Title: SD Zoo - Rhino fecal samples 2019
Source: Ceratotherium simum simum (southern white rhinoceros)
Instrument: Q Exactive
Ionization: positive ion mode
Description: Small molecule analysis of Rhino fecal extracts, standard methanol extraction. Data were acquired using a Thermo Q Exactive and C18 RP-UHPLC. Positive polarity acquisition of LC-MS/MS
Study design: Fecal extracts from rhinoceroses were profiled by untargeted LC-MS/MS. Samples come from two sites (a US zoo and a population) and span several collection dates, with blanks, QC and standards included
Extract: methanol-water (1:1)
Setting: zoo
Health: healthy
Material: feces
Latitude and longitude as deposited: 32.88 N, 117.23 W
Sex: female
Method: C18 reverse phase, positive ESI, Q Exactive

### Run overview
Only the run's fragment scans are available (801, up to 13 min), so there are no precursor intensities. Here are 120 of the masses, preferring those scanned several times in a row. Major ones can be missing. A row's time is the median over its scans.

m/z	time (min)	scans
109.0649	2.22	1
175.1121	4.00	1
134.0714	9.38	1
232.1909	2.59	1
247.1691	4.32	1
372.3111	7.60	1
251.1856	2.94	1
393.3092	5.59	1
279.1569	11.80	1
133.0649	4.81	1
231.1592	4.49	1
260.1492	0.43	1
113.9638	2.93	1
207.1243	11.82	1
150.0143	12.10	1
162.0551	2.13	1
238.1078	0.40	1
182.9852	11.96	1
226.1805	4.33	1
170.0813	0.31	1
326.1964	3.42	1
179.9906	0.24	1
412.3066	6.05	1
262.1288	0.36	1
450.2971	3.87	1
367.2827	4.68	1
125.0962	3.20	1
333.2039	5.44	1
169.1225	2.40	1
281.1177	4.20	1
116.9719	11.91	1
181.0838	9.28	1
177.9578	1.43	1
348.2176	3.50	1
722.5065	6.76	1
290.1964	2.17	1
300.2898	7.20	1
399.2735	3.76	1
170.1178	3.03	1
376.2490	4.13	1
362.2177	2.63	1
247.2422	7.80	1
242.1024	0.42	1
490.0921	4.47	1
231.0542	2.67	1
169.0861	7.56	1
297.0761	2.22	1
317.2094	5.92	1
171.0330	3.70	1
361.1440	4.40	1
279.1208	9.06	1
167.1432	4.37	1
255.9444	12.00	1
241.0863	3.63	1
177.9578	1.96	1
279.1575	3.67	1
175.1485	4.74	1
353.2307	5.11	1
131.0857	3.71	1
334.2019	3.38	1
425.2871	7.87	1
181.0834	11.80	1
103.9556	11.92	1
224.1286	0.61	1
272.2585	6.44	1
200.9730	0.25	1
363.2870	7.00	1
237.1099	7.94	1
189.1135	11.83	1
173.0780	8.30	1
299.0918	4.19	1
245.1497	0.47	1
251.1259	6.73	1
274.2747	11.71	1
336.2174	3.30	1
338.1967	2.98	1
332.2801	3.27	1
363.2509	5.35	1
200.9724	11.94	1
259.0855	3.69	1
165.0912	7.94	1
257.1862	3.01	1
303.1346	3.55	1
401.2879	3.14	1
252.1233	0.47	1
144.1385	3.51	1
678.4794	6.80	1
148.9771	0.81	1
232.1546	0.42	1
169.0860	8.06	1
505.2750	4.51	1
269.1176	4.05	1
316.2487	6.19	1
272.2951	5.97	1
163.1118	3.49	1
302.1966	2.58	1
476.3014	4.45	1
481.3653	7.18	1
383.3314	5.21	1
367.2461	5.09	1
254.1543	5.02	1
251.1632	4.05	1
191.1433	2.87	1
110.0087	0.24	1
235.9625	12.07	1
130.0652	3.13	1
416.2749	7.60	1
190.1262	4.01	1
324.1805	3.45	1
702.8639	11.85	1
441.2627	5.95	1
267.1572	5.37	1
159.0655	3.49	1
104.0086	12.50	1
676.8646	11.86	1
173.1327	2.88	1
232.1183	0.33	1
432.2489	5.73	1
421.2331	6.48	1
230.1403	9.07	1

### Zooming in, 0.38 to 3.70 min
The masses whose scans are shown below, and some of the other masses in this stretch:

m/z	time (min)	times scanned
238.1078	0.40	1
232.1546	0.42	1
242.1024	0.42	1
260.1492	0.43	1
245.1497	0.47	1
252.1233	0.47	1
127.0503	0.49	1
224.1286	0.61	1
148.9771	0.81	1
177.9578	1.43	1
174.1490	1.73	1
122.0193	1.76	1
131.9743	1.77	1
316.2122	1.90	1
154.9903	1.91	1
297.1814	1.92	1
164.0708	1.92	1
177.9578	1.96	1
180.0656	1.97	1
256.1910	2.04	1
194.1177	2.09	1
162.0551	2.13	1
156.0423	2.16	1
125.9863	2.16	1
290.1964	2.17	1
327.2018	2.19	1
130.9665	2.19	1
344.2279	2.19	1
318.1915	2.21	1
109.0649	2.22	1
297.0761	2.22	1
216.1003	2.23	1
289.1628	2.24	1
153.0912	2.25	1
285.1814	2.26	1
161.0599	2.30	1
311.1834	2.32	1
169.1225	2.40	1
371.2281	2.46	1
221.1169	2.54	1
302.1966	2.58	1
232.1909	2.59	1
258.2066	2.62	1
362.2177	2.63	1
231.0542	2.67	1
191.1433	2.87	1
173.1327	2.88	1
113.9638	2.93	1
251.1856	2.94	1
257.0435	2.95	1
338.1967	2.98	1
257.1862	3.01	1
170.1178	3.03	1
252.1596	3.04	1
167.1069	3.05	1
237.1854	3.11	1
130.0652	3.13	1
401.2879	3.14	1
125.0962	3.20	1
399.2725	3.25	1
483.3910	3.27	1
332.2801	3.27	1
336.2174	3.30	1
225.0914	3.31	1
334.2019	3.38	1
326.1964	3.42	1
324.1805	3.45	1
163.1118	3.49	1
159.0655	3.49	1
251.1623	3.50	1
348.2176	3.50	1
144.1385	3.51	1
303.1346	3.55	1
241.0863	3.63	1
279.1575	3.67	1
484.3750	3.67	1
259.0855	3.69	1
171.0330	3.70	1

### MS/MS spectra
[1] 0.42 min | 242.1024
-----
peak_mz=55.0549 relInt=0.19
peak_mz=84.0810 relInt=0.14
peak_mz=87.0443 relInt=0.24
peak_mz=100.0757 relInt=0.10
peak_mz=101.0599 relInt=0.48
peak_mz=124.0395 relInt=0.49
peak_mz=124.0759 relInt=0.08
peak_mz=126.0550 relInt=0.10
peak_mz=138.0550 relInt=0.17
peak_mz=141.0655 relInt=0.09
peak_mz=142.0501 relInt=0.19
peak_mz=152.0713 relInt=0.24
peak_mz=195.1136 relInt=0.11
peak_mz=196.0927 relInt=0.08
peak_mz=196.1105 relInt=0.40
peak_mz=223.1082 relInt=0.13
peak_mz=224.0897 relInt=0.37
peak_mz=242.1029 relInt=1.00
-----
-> Ion formula C11H16NO5+; adduct and structure open. Estimated probability 0.99.
Peak assignments: m/z 55.0549 C4H7+ | m/z 84.0810 C5H10N+ | m/z 87.0443 C4H7O2+ | m/z 100.0757 C5H10NO+ | m/z 101.0599 C5H9O2+ | m/z 124.0395 C6H6NO2+ | m/z 124.0759 C7H10NO+ | m/z 126.0550 C6H8NO2+ | m/z 138.0550 C7H8NO2+ | m/z 142.0501 C6H8NO3+ | m/z 152.0713 C8H10NO2+ | m/z 242.1029 precursor

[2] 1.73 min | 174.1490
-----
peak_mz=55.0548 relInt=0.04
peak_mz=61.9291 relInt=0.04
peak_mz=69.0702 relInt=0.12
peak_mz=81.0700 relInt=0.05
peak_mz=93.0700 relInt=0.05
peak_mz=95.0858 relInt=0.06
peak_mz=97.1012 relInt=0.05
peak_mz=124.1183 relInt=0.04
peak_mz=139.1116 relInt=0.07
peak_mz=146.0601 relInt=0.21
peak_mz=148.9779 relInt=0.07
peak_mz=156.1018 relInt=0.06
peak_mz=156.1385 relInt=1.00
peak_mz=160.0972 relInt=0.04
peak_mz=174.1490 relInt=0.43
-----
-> Tentatively 9-aminononanoic acid, NCCCCCCCCC(=O)O (C9H19NO2, [M+H]+). Estimated probability 0.65.
Peak assignments: m/z 69.0702 C5H9+ | m/z 81.0700 C6H9+ | m/z 93.0700 C7H9+ | m/z 95.0858 C7H11+ | m/z 97.1012 C7H13+ | m/z 139.1116 C9H15O+ | m/z 156.1385 C9H18NO+ | m/z 174.1490 precursor
Candidates for C9H19NO2 [M+H]+, with the chance of each: 9-aminononanoic acid, NCCCCCCCCC(=O)O (0.65) | not listed (0.35)

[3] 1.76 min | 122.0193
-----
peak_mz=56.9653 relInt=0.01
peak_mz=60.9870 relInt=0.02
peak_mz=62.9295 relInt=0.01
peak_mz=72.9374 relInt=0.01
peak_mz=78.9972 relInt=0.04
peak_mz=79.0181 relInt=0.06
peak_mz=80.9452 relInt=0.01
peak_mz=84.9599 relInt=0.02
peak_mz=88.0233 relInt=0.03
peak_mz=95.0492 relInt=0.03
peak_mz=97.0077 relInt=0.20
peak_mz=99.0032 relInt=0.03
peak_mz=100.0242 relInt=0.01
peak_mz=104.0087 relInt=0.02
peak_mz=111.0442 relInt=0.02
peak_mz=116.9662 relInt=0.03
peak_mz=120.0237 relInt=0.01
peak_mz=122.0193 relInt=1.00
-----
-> Unassigned.

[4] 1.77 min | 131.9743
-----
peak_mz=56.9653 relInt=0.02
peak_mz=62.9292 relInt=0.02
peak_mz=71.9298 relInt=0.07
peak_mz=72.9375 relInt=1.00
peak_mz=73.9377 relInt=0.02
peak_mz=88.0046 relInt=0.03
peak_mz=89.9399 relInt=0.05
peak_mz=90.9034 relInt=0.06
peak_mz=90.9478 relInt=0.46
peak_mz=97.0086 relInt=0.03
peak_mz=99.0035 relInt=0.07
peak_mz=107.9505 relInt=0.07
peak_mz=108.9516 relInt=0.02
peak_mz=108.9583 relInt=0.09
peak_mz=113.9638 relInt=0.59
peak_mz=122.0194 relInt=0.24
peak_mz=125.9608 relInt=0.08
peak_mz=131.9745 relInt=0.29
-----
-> Likely inorganic or metal-containing ion. Estimated probability 0.80.

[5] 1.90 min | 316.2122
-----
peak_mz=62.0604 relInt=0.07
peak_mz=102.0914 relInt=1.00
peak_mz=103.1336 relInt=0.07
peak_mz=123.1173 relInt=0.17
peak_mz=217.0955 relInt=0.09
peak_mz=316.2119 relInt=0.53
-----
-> Likely formula C16H29NO5 ([M+H]+, ion C16H30NO5+). Estimated probability 0.88.
Peak assignments: m/z 62.0604 C2H8NO+ | m/z 102.0914 C5H12NO+ | m/z 123.1173 C9H15+ | m/z 316.2119 precursor

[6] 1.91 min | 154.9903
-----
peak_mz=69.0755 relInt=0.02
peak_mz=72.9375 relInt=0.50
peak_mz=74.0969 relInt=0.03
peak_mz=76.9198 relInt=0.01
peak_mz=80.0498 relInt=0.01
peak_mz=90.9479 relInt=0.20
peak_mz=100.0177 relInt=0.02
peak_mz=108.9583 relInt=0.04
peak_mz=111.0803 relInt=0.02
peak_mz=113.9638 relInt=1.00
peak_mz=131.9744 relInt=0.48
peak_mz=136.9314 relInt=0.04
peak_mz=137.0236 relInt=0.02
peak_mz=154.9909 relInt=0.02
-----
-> Likely inorganic or metal-containing ion. Estimated probability 0.80.

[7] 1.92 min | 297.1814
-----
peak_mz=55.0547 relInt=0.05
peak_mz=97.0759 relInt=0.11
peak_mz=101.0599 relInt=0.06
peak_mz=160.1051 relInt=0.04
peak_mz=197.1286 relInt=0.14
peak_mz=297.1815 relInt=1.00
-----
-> Likely formula C15H24N2O4 ([M+H]+, ion C15H25N2O4+). A better scan would help confirm this. Estimated probability 0.71.
Peak assignments: m/z 55.0547 C4H7+ | m/z 97.0759 C5H9N2+ | m/z 101.0599 C5H9O2+ | m/z 197.1286 C10H17N2O2+ | m/z 297.1815 precursor

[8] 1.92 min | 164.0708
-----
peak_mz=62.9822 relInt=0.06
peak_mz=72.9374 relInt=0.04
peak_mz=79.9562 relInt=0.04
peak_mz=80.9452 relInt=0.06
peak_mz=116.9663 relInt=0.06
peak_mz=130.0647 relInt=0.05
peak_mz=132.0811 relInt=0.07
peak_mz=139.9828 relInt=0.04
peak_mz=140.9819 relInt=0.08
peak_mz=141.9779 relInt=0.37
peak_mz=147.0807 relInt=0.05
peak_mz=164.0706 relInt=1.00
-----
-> Ion formula probably C9H10NO2+.

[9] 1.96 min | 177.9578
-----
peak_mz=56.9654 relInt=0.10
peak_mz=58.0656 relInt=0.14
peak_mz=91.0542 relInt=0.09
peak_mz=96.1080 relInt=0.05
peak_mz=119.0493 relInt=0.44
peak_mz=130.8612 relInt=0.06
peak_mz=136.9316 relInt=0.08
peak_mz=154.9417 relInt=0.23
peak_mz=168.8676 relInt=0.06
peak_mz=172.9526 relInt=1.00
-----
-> Likely inorganic or metal-containing ion. A better scan would help confirm this. Estimated probability 0.78.

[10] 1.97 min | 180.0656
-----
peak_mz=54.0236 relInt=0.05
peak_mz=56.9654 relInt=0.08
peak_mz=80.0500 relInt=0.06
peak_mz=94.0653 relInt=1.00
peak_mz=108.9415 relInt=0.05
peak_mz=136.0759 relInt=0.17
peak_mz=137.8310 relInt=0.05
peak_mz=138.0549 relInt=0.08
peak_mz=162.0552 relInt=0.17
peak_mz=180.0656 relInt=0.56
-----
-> [M+H]+ of C9H9NO3, probably 4-Acetamidobenzoic acid, CC(=O)Nc1ccc(C(=O)O)cc1. Estimated probability 0.89. Likely class: Benzene and substituted derivatives.
Peak assignments: m/z 80.0500 C5H6N+ | m/z 94.0653 C6H8N+ | m/z 136.0759 C8H10NO+ | m/z 138.0549 C7H8NO2+ | m/z 162.0552 C9H8NO2+ | m/z 180.0656 precursor
Candidates for C9H9NO3 [M+H]+, with the chance of each: 4-Acetamidobenzoic acid, CC(=O)Nc1ccc(C(=O)O)cc1 (0.89) | not listed (0.11)

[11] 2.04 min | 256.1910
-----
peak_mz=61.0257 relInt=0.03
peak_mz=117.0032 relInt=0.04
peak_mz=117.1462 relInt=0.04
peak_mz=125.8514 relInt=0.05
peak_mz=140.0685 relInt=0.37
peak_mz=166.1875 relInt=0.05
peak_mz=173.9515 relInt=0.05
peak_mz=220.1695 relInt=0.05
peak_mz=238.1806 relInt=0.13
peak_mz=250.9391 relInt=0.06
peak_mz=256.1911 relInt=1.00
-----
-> Ion formula probably C14H26NO3+. A better scan would help confirm this.

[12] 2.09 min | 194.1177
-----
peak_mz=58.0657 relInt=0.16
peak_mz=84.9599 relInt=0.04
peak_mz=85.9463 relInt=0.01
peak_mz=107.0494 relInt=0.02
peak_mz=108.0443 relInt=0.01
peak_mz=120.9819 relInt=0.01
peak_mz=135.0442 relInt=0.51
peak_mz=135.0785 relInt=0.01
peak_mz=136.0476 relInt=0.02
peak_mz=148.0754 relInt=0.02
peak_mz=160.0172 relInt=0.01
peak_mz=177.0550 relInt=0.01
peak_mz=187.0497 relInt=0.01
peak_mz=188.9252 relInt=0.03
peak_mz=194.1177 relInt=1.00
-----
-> Tentatively (4-carboxyphenyl)methyl-trimethylazanium, C[N+](C)(C)Cc1ccc(C(=O)O)cc1 (C11H16NO2, [M]+). Estimated probability 0.56.
Peak assignments: m/z 58.0657 C3H8N+ | m/z 107.0494 C7H7O+ | m/z 135.0442 C8H7O2+ | m/z 194.1177 precursor
Candidates for C11H16NO2 [M]+, with the chance of each: (4-carboxyphenyl)methyl-trimethylazanium, C[N+](C)(C)Cc1ccc(C(=O)O)cc1 (0.56) | (3-carboxyphenyl)methyl-trimethylazanium, C[N+](C)(C)Cc1cccc(C(=O)O)c1 (0.06) | not listed (0.38)

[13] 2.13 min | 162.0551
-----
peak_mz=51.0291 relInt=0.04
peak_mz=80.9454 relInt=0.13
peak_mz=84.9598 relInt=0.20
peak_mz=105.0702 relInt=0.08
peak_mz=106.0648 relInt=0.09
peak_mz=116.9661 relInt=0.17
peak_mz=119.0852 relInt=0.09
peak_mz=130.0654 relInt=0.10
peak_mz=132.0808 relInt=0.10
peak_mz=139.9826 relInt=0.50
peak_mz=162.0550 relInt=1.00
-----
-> Ion formula probably C9H8NO2+. A better scan would help confirm this.

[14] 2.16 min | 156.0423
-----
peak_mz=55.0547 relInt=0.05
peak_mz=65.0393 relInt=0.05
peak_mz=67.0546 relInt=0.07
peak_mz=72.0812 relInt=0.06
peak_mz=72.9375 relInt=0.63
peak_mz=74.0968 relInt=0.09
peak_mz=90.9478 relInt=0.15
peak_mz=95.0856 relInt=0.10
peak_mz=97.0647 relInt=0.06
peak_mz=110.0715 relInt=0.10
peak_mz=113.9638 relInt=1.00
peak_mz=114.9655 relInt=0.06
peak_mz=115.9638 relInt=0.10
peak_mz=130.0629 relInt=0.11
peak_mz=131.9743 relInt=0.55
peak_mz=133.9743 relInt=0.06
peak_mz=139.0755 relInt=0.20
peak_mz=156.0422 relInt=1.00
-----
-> Ion formula probably C8H7NNaO+. This ion alone may not settle the call. Much of the strong signal is not assigned to this ion.

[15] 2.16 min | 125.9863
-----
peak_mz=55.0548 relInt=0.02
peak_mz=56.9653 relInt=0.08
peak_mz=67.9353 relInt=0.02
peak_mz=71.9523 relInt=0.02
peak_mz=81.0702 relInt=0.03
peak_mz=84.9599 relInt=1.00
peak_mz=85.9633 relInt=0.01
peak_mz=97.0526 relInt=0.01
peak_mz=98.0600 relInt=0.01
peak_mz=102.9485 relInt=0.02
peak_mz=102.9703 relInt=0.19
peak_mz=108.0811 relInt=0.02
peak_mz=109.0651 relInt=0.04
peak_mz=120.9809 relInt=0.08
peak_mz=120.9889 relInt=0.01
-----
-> Reads as calcium adduct ion (CaC3H4NO2+). Estimated probability 0.65.

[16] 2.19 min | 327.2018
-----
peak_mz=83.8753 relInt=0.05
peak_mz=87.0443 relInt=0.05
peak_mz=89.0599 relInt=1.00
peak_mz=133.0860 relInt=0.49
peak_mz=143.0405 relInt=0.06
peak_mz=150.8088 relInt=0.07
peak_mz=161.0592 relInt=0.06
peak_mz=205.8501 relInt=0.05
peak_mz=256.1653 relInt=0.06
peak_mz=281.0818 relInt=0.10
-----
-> [M+H]+ of C14H30O8: heptaethylene glycol, OCCOCCOCCOCCOCCOCCOCCO. Estimated probability 0.92. Likely class: Organooxygen compounds.
Peak assignments: m/z 87.0443 C4H7O2+ | m/z 89.0599 C4H9O2+ | m/z 133.0860 C6H13O3+ | m/z 161.0592 C10H9O2+
Candidates for C14H30O8 [M+H]+, with the chance of each: heptaethylene glycol, OCCOCCOCCOCCOCCOCCOCCO (0.92) | not listed (0.08)

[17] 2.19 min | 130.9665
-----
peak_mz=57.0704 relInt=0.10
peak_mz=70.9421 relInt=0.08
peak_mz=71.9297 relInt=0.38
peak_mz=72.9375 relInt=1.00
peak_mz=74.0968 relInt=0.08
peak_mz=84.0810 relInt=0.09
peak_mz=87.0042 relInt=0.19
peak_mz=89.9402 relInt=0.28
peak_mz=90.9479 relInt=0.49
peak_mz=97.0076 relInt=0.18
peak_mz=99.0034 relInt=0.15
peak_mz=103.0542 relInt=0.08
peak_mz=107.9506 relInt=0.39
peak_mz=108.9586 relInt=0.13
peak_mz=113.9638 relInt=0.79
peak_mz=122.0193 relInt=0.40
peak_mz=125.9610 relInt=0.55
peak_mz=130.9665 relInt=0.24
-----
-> Reads as iron adduct ion (FeC2H5NO2+). Estimated probability 0.97.

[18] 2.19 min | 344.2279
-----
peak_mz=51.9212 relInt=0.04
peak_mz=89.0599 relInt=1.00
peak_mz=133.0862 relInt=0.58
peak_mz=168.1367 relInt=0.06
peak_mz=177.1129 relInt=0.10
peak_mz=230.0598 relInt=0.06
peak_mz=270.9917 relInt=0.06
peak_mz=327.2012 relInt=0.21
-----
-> Comes out with scan 16, and the two masses fit one molecule, C14H30O8, as [M+H]+ there and [M+NH4]+ here. [M+NH4]+ of C14H30O8: heptaethylene glycol, OCCOCCOCCOCCOCCOCCOCCO. Estimated probability 0.95. Likely class: Organooxygen compounds.
Peak assignments: m/z 89.0599 C4H9O2+ | m/z 133.0862 C6H13O3+ | m/z 177.1129 C8H17O4+ | m/z 327.2012 C14H31O8+
Candidates for C14H30O8 [M+NH4]+, with the chance of each: heptaethylene glycol, OCCOCCOCCOCCOCCOCCOCCO (0.95) | not listed (0.05)

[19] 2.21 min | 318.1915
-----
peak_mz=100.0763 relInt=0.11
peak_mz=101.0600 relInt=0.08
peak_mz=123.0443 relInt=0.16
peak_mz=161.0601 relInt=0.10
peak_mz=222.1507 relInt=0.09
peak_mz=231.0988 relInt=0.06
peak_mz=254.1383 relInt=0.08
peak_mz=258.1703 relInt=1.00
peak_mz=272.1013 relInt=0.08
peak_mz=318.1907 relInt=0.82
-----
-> Ion formula probably C15H28NO6+. Estimated probability 0.69.
Peak assignments: m/z 100.0763 C5H10NO+ | m/z 101.0600 C5H9O2+ | m/z 123.0443 C7H7O2+ | m/z 161.0601 C10H9O2+ | m/z 254.1383 C13H20NO4+ | m/z 258.1703 C13H24NO4+ | m/z 318.1907 precursor

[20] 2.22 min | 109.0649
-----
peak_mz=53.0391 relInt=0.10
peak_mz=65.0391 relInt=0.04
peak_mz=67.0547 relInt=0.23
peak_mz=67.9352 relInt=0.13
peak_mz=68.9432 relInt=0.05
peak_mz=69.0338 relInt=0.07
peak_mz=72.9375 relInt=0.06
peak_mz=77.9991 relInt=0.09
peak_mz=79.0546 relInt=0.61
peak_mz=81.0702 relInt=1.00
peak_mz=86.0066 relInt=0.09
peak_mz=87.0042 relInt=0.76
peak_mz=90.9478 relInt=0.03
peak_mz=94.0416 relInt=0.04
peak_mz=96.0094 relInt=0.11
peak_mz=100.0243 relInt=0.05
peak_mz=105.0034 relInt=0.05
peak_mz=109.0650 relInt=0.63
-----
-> Ion formula C7H9O+; adduct and structure open. Estimated probability 1.00.
Peak assignments: m/z 53.0391 C4H5+ | m/z 65.0391 C5H5+ | m/z 67.0547 C5H7+ | m/z 69.0338 C4H5O+ | m/z 79.0546 C6H7+ | m/z 81.0702 C6H9+ | m/z 109.0650 precursor

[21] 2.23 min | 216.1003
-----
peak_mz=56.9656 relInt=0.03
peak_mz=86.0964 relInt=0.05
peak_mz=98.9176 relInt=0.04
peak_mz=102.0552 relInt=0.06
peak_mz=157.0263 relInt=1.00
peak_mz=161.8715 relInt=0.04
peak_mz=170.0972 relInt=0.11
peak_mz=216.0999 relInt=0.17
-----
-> Ion formula probably C11H15NNaO2+. Estimated probability 0.65.
Peak assignments: m/z 86.0964 C5H12N+ | m/z 102.0552 C4H8NO2+ | m/z 157.0263 C8H6NaO2+ | m/z 216.0999 precursor

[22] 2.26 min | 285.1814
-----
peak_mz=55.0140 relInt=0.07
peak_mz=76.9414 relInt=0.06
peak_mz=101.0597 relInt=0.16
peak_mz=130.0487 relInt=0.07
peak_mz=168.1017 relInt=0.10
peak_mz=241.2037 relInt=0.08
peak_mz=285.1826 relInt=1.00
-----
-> Ion formula probably C14H25N2O4+. This ion alone may not settle the call.

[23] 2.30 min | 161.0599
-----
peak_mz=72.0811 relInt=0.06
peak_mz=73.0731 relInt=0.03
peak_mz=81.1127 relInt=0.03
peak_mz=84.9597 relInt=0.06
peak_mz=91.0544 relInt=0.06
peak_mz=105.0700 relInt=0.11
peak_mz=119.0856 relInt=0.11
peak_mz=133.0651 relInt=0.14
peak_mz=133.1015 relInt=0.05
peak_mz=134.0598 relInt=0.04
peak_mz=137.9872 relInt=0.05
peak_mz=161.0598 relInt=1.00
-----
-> Ion formula C10H9O2+; adduct and structure open.

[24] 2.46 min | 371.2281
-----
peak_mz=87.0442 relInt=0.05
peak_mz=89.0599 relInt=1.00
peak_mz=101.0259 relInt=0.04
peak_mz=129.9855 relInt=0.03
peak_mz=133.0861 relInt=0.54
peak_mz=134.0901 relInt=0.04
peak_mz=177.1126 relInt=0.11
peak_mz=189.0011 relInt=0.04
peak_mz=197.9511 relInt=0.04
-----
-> [M+H]+ of C16H34O9: Octaethylene glycol, OCCOCCOCCOCCOCCOCCOCCOCCO. Estimated probability 0.91. Likely class: Organooxygen compounds.
Peak assignments: m/z 87.0442 C4H7O2+ | m/z 89.0599 C4H9O2+ | m/z 133.0861 C6H13O3+ | m/z 177.1126 C8H17O4+
Candidates for C16H34O9 [M+H]+, with the chance of each: Octaethylene glycol, OCCOCCOCCOCCOCCOCCOCCOCCO (0.91) | not listed (0.09)

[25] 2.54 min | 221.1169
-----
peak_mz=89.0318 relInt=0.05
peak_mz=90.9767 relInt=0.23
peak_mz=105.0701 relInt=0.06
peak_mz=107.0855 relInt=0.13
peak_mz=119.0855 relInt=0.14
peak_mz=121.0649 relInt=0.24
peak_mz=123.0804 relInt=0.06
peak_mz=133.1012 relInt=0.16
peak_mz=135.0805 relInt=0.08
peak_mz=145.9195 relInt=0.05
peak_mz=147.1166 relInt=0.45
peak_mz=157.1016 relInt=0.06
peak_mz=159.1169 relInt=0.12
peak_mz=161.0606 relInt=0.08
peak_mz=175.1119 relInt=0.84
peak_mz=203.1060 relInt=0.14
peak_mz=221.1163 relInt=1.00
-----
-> Likely formula C13H16O3 ([M+H]+, ion C13H17O3+). Estimated probability 0.86.
Peak assignments: m/z 105.0701 C8H9+ | m/z 107.0855 C8H11+ | m/z 119.0855 C9H11+ | m/z 121.0649 C8H9O+ | m/z 123.0804 C8H11O+ | m/z 133.1012 C10H13+ | m/z 135.0805 C9H11O+ | m/z 147.1166 C11H15+ | m/z 157.1016 C12H13+ | m/z 159.1169 C12H15+ | m/z 161.0606 C10H9O2+ | m/z 175.1119 C12H15O+ | m/z 203.1060 C13H15O2+ | m/z 221.1163 precursor
Candidates for C13H16O3 [M+H]+, with the chance of each: 7a-but-1-enyl-3a-methyl-4,5-dihydro-2-benzofuran-1,3-dione, CCC=CC12C=CCCC1(C)C(=O)OC2=O (0.13) | 3,3,4-tris(prop-1-enyl)oxolane-2,5-dione, CC=CC1C(=O)OC(=O)C1(C=CC)C=CC (0.04) | CC12CC=C3CCCCC3C1C(=O)OC2=O (0.03) | not listed (0.80)

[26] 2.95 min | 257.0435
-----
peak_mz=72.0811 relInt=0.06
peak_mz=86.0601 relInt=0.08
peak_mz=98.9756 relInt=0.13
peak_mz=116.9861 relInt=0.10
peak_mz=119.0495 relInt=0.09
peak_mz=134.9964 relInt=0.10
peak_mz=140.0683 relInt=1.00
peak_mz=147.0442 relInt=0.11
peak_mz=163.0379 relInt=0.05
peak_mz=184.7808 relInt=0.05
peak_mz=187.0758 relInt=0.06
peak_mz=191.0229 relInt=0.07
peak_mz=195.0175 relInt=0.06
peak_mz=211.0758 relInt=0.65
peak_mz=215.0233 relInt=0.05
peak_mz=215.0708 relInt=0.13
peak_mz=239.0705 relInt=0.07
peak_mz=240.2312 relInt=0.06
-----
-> Fragments with one fitting formula: 86.0601 C4H8NO+, 72.0811 C4H10N+.

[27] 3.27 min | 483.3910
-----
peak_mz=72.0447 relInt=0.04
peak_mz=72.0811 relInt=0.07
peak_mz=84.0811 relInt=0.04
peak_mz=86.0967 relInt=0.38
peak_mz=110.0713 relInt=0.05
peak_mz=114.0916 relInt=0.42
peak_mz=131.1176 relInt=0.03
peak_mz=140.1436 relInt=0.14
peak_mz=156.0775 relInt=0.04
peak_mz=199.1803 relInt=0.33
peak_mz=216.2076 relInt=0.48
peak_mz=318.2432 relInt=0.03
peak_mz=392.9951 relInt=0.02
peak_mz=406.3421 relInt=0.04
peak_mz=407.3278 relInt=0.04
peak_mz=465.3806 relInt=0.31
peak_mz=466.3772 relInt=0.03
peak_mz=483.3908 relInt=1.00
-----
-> Likely formula C26H50N4O4 ([M+H]+, ion C26H51N4O4+). Estimated probability 0.73.
Peak assignments: m/z 72.0447 C3H6NO+ | m/z 72.0811 C4H10N+ | m/z 84.0811 C5H10N+ | m/z 86.0967 C5H12N+ | m/z 110.0713 C5H8N3+ | m/z 114.0916 C6H12NO+ | m/z 131.1176 C6H15N2O+ | m/z 140.1436 C9H18N+ | m/z 156.0775 C6H10N3O2+ | m/z 199.1803 C11H23N2O+ | m/z 216.2076 C11H26N3O+ | m/z 407.3278 C24H43N2O3+ | m/z 465.3806 C26H49N4O3+ | m/z 483.3908 precursor

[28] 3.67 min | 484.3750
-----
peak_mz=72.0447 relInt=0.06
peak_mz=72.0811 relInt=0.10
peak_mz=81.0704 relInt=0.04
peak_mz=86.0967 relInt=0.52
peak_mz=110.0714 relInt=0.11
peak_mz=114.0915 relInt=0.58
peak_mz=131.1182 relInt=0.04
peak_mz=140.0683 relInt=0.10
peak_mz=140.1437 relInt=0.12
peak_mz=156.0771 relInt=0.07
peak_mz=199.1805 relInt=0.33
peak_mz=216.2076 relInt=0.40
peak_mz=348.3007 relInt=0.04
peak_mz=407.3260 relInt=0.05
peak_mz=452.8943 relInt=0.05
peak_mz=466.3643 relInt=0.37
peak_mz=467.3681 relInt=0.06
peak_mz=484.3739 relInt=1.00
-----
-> Ion formula probably C26H50N3O5+. Estimated probability 0.51.
Peak assignments: m/z 72.0447 C3H6NO+ | m/z 72.0811 C4H10N+ | m/z 81.0704 C6H9+ | m/z 86.0967 C5H12N+ | m/z 110.0714 C5H8N3+ | m/z 114.0915 C6H12NO+ | m/z 131.1182 C6H15N2O+ | m/z 140.1437 C9H18N+ | m/z 156.0771 C6H10N3O2+ | m/z 199.1805 C11H23N2O+ | m/z 216.2076 C11H26N3O+ | m/z 348.3007 C21H38N3O+ | m/z 466.3643 C26H48N3O4+ | m/z 484.3739 precursor

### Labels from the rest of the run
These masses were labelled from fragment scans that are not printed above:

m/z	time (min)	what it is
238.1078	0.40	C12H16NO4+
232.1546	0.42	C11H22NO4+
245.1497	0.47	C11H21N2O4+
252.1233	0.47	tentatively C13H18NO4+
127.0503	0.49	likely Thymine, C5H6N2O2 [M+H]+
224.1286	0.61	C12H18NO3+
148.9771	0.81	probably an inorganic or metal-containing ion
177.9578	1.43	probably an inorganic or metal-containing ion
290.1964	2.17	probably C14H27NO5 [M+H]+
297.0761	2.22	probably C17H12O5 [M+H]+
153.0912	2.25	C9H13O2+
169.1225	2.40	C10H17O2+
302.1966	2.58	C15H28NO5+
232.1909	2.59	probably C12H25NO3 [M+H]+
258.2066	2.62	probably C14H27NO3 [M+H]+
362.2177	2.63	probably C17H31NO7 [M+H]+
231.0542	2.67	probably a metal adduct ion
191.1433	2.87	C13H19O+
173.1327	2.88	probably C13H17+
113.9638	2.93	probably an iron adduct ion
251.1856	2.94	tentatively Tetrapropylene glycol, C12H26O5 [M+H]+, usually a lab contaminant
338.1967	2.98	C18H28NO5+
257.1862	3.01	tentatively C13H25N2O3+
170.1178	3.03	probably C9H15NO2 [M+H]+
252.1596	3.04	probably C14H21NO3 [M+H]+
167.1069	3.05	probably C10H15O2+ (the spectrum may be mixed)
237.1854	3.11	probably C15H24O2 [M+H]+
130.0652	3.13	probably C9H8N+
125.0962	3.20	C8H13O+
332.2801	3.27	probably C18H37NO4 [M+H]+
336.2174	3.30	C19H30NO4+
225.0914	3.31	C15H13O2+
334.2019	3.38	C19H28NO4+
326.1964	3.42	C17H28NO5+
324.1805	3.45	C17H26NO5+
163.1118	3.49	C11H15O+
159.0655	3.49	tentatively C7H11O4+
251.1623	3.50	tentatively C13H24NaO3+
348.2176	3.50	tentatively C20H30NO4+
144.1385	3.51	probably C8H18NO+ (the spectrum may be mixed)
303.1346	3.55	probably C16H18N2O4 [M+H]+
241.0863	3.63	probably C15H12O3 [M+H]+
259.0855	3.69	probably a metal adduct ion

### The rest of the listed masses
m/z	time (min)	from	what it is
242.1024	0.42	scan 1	C11H16NO5+
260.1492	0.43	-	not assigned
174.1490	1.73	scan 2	tentatively 9-aminononanoic acid, C9H19NO2 [M+H]+
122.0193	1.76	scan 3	not assigned
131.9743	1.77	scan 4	probably an inorganic or metal-containing ion
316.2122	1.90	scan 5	probably C16H29NO5 [M+H]+
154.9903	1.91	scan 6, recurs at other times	probably an inorganic or metal-containing ion (perhaps background, or a peak's tail)
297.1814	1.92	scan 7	probably C15H24N2O4 [M+H]+
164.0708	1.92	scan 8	tentatively C9H10NO2+
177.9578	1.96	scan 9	probably an inorganic or metal-containing ion
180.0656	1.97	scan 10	likely 4-Acetamidobenzoic acid, C9H9NO3 [M+H]+
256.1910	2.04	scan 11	tentatively C14H26NO3+
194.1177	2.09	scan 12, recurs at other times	tentatively (4-carboxyphenyl)methyl-trimethylazanium, C11H16NO2 [M]+, usually a lab contaminant (perhaps background, or a peak's tail)
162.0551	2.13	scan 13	tentatively C9H8NO2+
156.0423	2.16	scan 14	tentatively C8H7NNaO+ (the spectrum may be mixed)
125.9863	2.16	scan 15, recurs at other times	probably a calcium adduct ion (perhaps background, or a peak's tail)
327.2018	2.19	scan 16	heptaethylene glycol, C14H30O8 [M+H]+, usually a lab contaminant
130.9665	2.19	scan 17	probably an iron adduct ion
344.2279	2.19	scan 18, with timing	probably [M+NH4]+ of the molecule that gives 327.2018 (heptaethylene glycol), usually a lab contaminant
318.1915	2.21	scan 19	tentatively C15H28NO6+
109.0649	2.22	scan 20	C7H9O+
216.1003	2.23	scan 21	tentatively C11H15NNaO2+
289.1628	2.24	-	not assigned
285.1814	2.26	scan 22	tentatively C14H25N2O4+
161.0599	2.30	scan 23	probably C10H9O2+
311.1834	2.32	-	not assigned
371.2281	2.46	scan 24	Octaethylene glycol, C16H34O9 [M+H]+, usually a lab contaminant
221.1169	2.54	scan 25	probably C13H16O3 [M+H]+
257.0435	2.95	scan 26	not assigned
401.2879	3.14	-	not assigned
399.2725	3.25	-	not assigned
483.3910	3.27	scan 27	probably C26H50N4O4 [M+H]+
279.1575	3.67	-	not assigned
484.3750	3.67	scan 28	tentatively C26H50N3O5+
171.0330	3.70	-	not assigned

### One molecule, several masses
- At 2.19 min, 2 masses probably come from one molecule, heptaethylene glycol (C14H30O8), usually a lab contaminant: 327.2018 [M+H]+ and 344.2279 [M+NH4]+.